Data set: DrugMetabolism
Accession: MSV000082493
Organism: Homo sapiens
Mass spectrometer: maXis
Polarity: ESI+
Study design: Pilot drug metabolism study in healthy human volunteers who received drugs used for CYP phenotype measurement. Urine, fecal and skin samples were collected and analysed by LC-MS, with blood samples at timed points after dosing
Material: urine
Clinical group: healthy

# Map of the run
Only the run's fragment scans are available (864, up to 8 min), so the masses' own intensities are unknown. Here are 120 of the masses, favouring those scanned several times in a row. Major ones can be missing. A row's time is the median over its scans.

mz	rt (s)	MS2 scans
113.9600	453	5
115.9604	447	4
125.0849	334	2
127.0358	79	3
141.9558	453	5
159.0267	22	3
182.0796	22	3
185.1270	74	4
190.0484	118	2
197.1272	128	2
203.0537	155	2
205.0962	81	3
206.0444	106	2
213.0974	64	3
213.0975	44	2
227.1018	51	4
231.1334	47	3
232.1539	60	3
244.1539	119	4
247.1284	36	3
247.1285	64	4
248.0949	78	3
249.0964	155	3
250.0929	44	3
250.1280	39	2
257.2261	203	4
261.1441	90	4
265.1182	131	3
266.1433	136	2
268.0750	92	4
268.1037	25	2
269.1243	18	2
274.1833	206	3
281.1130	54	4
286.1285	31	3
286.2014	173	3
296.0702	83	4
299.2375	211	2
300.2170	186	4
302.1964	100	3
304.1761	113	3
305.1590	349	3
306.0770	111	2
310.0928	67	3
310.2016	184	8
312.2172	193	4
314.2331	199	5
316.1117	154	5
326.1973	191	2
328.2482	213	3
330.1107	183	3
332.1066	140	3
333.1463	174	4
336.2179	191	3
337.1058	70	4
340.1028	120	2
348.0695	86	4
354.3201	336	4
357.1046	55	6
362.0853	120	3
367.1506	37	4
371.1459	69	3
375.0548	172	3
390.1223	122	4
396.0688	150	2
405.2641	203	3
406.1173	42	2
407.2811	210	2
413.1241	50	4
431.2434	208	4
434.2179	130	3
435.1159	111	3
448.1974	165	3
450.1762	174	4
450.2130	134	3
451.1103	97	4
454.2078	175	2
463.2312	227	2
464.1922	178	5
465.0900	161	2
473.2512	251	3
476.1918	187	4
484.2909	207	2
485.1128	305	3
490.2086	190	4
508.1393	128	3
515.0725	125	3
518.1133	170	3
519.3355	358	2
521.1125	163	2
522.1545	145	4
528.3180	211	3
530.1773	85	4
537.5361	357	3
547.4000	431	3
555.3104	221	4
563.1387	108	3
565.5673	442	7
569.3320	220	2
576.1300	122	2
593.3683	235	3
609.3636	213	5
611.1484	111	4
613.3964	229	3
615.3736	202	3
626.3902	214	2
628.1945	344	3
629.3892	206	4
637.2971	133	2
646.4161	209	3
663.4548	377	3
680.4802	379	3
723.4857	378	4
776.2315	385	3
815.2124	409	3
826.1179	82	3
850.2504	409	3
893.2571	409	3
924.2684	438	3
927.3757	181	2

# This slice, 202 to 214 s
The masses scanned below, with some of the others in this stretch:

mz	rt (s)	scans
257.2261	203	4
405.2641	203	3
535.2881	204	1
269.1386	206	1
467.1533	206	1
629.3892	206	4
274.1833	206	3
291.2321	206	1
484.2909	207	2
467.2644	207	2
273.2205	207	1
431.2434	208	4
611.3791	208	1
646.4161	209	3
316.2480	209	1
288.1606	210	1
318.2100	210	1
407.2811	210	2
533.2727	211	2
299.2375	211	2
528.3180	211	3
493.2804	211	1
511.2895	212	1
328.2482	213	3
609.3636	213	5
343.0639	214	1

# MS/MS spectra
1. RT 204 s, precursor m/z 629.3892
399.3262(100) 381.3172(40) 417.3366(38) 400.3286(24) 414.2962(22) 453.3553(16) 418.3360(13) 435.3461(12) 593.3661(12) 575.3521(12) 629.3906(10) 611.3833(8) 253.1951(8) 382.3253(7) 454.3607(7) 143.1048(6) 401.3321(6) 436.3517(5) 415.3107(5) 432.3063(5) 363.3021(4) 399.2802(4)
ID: C33H57O11+; most likely C33H56O11 as [M+H]+. No structure assigned. Estimated probability 0.85.
Assigned peaks:
629.3906 C33H57O11+ (precursor)
593.3661 C33H53O9+ (2 H2O lost)
575.3521 C33H51O8+ (3 H2O lost)
453.3553 C27H49O5+
435.3461 C27H47O4+
417.3366 C27H45O3+
399.3262 C27H43O2+
253.1951 C19H25+
143.1048 C8H15O2+

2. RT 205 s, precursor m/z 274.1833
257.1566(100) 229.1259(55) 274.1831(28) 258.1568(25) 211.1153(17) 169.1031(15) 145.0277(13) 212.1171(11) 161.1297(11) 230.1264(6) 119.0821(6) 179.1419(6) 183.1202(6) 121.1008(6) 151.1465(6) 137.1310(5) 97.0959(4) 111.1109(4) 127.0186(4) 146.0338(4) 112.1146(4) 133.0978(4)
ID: Ion formula probably C14H28NO2S+. Estimated probability 0.61.
Assigned peaks:
274.1831 C14H28NO2S+ (precursor)
257.1566 C14H25O2S+ (NH3 lost)
229.1259 C12H21O2S+ (C2H7N lost)
211.1153 C12H19OS+
183.1202 C11H19S+ (C3H9NO2 lost)
179.1419 C12H19O+
169.1031 C10H17S+
151.1465 C11H19+
137.1310 C10H17+
121.1008 C9H13+

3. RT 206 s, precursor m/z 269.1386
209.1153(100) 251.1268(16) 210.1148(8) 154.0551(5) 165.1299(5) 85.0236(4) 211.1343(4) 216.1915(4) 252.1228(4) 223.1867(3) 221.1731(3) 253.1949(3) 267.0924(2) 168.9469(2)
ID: Composition C14H21O5+; not identified further. This ion alone may not settle the call. Estimated probability 0.93.
Assigned peaks:
251.1268 C14H19O4+ (H2O lost)
209.1153 C12H17O3+ (C2H4O2 lost)

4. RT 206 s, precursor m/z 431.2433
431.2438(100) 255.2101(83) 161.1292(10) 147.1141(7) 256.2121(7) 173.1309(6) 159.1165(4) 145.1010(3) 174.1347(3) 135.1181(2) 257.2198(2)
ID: Ion formula probably C25H35O6+. A better scan would help confirm this. Estimated probability 0.74.
Assigned peaks:
431.2438 C25H35O6+ (precursor)
255.2101 C19H27+
173.1309 C13H17+
159.1165 C12H15+

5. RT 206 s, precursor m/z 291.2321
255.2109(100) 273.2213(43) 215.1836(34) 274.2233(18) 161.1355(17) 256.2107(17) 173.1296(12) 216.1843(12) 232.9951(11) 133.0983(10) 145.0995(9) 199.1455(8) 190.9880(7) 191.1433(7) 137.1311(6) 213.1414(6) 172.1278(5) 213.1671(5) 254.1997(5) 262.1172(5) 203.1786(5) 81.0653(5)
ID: Composition C19H31O2+; not identified further. Estimated probability 1.00. Likely class: Steroids and steroid derivatives.
Ranked candidates for C19H30O2 [M+H]+:
3-Hydroxyandrostan-16-one, CC12CCC3C(CCC4CC(O)CCC43C)C1CC(=O)C2, p=0.14
CC12CCC(=O)C1CCC1C2CCC2(C)C(O)CCC12C, p=0.11
Androsterone, CC12CCC3C(CCC4CC(O)CCC43C)C1CCC2=O, p=0.06
none of these, p=0.69
Assigned peaks:
273.2213 C19H29O+ (H2O lost)
255.2109 C19H27+ (2 H2O lost)
203.1786 C15H23+ (C4H8O2 lost)
191.1433 C13H19O+
145.0995 C11H13+
137.1311 C10H17+

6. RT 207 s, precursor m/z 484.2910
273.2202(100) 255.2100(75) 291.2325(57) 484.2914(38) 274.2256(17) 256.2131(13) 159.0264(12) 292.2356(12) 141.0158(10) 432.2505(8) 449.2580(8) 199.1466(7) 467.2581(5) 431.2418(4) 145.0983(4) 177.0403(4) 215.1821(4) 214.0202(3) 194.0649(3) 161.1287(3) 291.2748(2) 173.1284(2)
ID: Likely Androsterone glucuronide, CC12CCC3C(CCC4CC(OC5OC(C(=O)O)C(O)C(O)C5O)CCC43C)C1CCC2=O or a close isomer (C25H38O8, [M+NH4]+). Estimated probability 0.75. Likely class: Steroids and steroid derivatives.
Assigned peaks:
484.2914 C25H42NO8+ (precursor)
431.2418 C25H35O6+ (2 H2O + NH3 lost)
291.2325 C19H31O2+
273.2202 C19H29O+
255.2100 C19H27+
199.1466 C15H19+

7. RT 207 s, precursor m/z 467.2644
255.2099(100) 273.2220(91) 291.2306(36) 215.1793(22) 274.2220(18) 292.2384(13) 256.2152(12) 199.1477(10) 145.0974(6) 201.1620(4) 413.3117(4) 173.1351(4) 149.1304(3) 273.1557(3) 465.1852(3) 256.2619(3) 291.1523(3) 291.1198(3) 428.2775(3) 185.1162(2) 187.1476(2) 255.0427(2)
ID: Comes out with scan 6, and the two masses fit one molecule, C25H38O8, as [M+NH4]+ there and [M+H]+ here. Likely Androsterone glucuronide, CC12CCC3C(CCC4CC(OC5OC(C(=O)O)C(O)C(O)C5O)CCC43C)C1CCC2=O or a close isomer (C25H38O8, [M+H]+). Estimated probability 0.75.
Assigned peaks:
292.2384 C19H32O2+•
291.2306 C19H31O2+
273.2220 C19H29O+
255.2099 C19H27+
215.1793 C16H23+
201.1620 C15H21+
199.1477 C15H19+

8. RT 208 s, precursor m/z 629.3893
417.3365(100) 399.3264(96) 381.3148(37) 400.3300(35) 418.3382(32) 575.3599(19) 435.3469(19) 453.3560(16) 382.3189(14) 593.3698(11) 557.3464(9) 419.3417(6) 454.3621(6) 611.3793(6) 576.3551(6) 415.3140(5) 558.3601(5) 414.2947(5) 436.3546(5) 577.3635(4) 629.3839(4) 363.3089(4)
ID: C33H57O11+; most likely C33H56O11 as [M+H]+. No structure assigned. Estimated probability 0.86.
Assigned peaks:
629.3839 C33H57O11+ (precursor)
611.3793 C33H55O10+ (H2O lost)
593.3698 C33H53O9+ (2 H2O lost)
557.3464 C33H49O7+
453.3560 C27H49O5+
435.3469 C27H47O4+
417.3365 C27H45O3+
399.3264 C27H43O2+

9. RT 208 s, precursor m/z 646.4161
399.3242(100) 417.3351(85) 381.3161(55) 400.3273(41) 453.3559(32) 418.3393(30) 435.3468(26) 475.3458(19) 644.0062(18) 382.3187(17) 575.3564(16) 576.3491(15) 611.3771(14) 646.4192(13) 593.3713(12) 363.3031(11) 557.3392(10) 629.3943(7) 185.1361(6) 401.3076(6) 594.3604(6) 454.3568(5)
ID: Elutes with scan 1, and the two masses fit one molecule, C33H56O11, as [M+H]+ there and [M+NH4]+ here. That would make the ion C33H60NO11+.
Assigned peaks:
646.4192 C33H60NO11+ (precursor)
611.3771 C33H55O10+ (H2O + NH3 lost)
594.3604 C32H52NO9+
576.3491 C32H50NO8+
575.3564 C33H51O8+
453.3559 C27H49O5+
435.3468 C27H47O4+
417.3351 C27H45O3+

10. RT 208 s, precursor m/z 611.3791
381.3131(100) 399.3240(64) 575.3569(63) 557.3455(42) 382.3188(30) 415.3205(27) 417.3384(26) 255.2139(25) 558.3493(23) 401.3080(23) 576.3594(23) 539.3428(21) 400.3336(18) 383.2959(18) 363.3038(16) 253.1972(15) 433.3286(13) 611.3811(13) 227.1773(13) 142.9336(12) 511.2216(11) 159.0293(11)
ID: Elutes with scan 1, and together they fit one molecule, C33H56O11, as [M+H]+ there and [M+H-H2O]+ here. The ion is then C33H55O10+.
Assigned peaks:
611.3811 C33H55O10+ (precursor)
575.3569 C33H51O8+ (2 H2O lost)
558.3493 C33H50O7+•
557.3455 C33H49O7+ (3 H2O lost)
433.3286 C27H45O4+
415.3205 C27H43O3+
400.3336 C27H44O2+•
399.3240 C27H43O2+
381.3131 C27H41O+
227.1773 C17H23+
159.0293 C6H7O5+

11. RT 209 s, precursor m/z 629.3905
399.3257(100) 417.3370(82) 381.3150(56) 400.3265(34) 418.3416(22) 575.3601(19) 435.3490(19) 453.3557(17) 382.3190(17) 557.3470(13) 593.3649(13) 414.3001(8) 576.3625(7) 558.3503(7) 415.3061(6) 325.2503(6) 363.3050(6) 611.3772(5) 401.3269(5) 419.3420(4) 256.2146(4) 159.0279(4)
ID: C33H57O11+; most likely C33H56O11 as [M+H]+. No structure assigned. Estimated probability 0.86.
Assigned peaks:
611.3772 C33H55O10+ (H2O lost)
593.3649 C33H53O9+ (2 H2O lost)
557.3470 C33H49O7+
453.3557 C27H49O5+
417.3370 C27H45O3+
415.3061 C23H43O6+
399.3257 C27H43O2+
325.2503 C23H33O+
159.0279 C6H7O5+

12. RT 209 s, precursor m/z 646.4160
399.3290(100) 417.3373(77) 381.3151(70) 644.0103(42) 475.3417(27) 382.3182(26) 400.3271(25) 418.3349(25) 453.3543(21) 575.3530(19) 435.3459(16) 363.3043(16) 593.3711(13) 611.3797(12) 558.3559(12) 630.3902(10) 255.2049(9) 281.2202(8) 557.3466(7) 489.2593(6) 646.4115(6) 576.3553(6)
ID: Comes out with scan 1, and the two masses fit one molecule, C33H56O11, as [M+H]+ there and [M+NH4]+ here. So this ion is probably C33H60NO11+.

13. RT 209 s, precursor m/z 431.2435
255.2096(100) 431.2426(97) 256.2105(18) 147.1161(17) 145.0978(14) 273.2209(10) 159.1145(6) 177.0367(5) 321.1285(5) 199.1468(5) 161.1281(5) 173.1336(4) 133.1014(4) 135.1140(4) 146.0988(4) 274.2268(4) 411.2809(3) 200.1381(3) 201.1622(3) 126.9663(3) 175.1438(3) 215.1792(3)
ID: Comes out with scan 6, and together they fit one molecule, C25H38O8, as [M+NH4]+ there and [M+H-2H2O]+ here. That would make the ion C25H35O6+.
Assigned peaks:
273.2209 C19H29O+
255.2096 C19H27+
199.1468 C15H19+
147.1161 C11H15+
133.1014 C10H13+

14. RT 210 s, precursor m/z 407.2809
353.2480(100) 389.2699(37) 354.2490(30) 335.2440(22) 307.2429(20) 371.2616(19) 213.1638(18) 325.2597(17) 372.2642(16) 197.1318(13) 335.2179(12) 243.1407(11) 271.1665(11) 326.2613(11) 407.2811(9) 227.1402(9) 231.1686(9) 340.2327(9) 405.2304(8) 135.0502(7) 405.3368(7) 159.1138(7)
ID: Composition C24H39O5+; not identified further. Estimated probability 0.96.
Assigned peaks:
407.2811 C24H39O5+ (precursor)
389.2699 C24H37O4+ (H2O lost)
372.2642 C24H36O3+•
353.2480 C24H33O2+ (3 H2O lost)
335.2179 C20H31O4+ (C4H8O lost)
326.2613 C23H34O+•
307.2429 C23H31+
213.1638 C16H21+
197.1318 C15H17+

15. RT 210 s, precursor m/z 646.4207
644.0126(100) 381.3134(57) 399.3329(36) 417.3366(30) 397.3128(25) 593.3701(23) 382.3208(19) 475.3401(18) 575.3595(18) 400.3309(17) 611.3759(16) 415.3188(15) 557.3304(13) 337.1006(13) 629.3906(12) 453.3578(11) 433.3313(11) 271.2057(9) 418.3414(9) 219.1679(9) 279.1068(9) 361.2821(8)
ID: Elutes with scan 1, and the two masses fit one molecule, C33H56O11, as [M+H]+ there and [M+NH4]+ here. That would make the ion C33H60NO11+.

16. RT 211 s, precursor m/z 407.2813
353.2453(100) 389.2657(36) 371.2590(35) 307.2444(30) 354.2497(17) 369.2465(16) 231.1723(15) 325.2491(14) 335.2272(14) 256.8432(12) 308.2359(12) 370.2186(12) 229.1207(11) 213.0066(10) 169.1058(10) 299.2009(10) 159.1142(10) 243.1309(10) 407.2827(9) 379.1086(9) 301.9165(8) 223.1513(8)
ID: Ion formula probably C24H39O5+. Estimated probability 0.79.
Assigned peaks:
389.2657 C24H37O4+ (H2O lost)
371.2590 C24H35O3+ (2 H2O lost)
353.2453 C24H33O2+ (3 H2O lost)
325.2491 C23H33O+
307.2444 C16H35O5+
231.1723 C16H23O+
223.1513 C10H23O5+

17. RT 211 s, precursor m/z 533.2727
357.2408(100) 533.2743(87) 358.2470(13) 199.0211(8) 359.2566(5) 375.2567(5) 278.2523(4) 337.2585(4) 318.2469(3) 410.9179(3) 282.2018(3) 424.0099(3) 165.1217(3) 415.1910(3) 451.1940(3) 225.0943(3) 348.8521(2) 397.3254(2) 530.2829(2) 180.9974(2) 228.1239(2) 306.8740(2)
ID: Ion formula probably C27H42NaO9+. Estimated probability 0.59.
Assigned peaks:
533.2743 C27H42NaO9+ (precursor)
337.2585 C17H37O6+
199.0211 C6H8NaO6+

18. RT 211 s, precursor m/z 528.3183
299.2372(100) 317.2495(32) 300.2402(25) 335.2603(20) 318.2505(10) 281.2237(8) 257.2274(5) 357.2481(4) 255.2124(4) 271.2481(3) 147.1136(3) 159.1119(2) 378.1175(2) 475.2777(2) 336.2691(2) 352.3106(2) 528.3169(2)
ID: Ion formula probably C27H46NO9+. This ion alone may not settle the call. Estimated probability 0.86.
Assigned peaks:
528.3169 C27H46NO9+ (precursor)
335.2603 C24H33N+•
299.2372 C21H31O+
281.2237 C21H29+

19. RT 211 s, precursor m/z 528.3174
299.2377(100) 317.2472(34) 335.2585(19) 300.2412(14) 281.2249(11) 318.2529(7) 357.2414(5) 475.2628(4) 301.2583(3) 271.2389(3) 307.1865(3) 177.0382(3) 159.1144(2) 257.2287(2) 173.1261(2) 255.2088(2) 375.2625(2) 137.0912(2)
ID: C27H46NO9+; most likely C27H42O9 as [M+NH4]+. No structure assigned. Estimated probability 0.93.
Ranked candidates for C27H42O9 [M+NH4]+:
17alpha-hydroxypregnanolone glucuronide, CC(=O)C1(O)CCC2C3CCC4CC(OC5OC(C(=O)O)C(O)C(O)C5O)CCC4(C)C3CCC21C, p=0.41
CC12CCC(OC3OC(C(=O)O)C(O)C(O)C3O)CC1CCC1C2CCC2(C)C(C(=O)CO)CCC12, p=0.03
CC12CCC(O)CC1CCC1C2CCC2(C)C(C(=O)COC3OC(C(=O)O)C(O)C(O)C3O)CCC12, p=0.03
none of these, p=0.53
Assigned peaks:
335.2585 C21H35O3+
317.2472 C21H33O2+
299.2377 C21H31O+
281.2249 C21H29+

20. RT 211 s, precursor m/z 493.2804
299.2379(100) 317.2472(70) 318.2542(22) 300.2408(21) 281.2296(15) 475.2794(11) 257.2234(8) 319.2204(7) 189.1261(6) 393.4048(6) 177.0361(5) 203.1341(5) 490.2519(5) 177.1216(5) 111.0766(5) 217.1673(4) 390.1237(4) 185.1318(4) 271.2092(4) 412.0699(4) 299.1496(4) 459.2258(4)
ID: Elutes with scan 19, and together they fit one molecule, C27H42O9, as [M+NH4]+ there and [M+H-H2O]+ here. So this ion is probably C27H41O8+.
Assigned peaks:
318.2542 C21H34O2+•
317.2472 C21H33O2+
299.2379 C21H31O+
257.2234 C19H29+
189.1261 C13H17O+

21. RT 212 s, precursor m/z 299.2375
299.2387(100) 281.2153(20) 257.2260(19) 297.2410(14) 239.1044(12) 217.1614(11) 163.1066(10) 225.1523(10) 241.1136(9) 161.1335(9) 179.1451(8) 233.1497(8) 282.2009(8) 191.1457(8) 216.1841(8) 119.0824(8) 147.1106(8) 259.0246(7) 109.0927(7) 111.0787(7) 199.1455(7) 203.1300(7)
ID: Neutral losses: C2H2O to 257.2260.

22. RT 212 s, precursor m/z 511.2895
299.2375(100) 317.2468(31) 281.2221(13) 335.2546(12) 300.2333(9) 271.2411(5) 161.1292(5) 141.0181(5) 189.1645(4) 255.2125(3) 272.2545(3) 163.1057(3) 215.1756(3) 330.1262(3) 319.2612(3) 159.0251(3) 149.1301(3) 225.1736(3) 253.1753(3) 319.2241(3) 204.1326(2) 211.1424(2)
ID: Elutes with scan 19, and together they fit one molecule, C27H42O9, as [M+NH4]+ there and [M+H]+ here. That would make the ion C27H43O9+.
Ranked candidates for C27H42O9 [M+H]+:
17alpha-hydroxypregnanolone glucuronide, CC(=O)C1(O)CCC2C3CCC4CC(OC5OC(C(=O)O)C(O)C(O)C5O)CCC4(C)C3CCC21C, p=0.21
none of these, p=0.79
Assigned peaks:
335.2546 C21H35O3+
317.2468 C21H33O2+
299.2375 C21H31O+
271.2411 C20H31+
141.0181 C6H5O4+

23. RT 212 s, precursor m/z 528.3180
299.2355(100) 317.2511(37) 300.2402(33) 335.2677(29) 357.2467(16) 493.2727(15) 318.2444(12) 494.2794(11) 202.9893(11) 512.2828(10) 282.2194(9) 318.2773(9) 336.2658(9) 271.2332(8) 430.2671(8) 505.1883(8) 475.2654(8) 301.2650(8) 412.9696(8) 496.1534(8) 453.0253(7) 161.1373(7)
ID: Ion formula probably C27H46NO9+. Estimated probability 0.57.
Assigned peaks:
512.2828 C26H42NO9+ (CH4 lost)
475.2654 C27H39O7+ (2 H2O + NH3 lost)
336.2658 C24H34N+
318.2773 C21H36NO+
299.2355 C21H31O+
282.2194 C20H28N+

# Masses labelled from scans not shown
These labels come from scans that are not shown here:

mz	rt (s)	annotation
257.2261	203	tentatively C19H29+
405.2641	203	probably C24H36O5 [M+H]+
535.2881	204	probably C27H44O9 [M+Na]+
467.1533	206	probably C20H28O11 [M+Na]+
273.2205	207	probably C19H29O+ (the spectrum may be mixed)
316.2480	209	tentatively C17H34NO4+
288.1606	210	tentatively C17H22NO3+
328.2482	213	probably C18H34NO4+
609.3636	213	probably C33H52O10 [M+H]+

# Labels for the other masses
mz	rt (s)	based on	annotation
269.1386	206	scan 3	probably C14H21O5+
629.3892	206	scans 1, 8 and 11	probably C33H56O11 [M+H]+
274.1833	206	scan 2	tentatively C14H28NO2S+
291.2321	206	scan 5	C19H31O2+
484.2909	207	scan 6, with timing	probably [M+NH4]+ of the molecule that gives 467.2644 (likely Androsterone glucuronide or an isomer)
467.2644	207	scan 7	likely Androsterone glucuronide or an isomer, C25H38O8 [M+H]+
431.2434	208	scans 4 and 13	tentatively C25H35O6+
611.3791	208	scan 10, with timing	probably [M+H-H2O]+ of the molecule that gives 629.3892 (C33H56O11)
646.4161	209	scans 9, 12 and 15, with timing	probably [M+NH4]+ of the molecule that gives 629.3892 (C33H56O11)
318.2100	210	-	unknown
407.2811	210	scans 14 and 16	C24H39O5+
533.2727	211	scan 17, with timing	probably [M+Na]+ of the molecule that gives 511.2895 (C27H42O9)
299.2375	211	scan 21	unknown
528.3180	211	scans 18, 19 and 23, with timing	probably [M+NH4]+ of the molecule that gives 511.2895 (C27H42O9)
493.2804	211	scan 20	probably C27H40O8 [M+H]+
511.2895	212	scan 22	probably C27H42O9 [M+H]+
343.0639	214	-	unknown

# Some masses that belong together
- At 206 s, 3 masses probably come from one molecule, C33H56O11: 629.3892 [M+H]+, 646.4161 [M+NH4]+ and 611.3791 [M+H-H2O]+.
- At 207 s, 2 masses probably come from one molecule, likely Androsterone glucuronide or an isomer (C25H38O8): 467.2644 [M+H]+ and 484.2909 [M+NH4]+.
- At 212 s, 3 masses probably come from one molecule, C27H42O9: 511.2895 [M+H]+, 533.2727 [M+Na]+ and 528.3180 [M+NH4]+.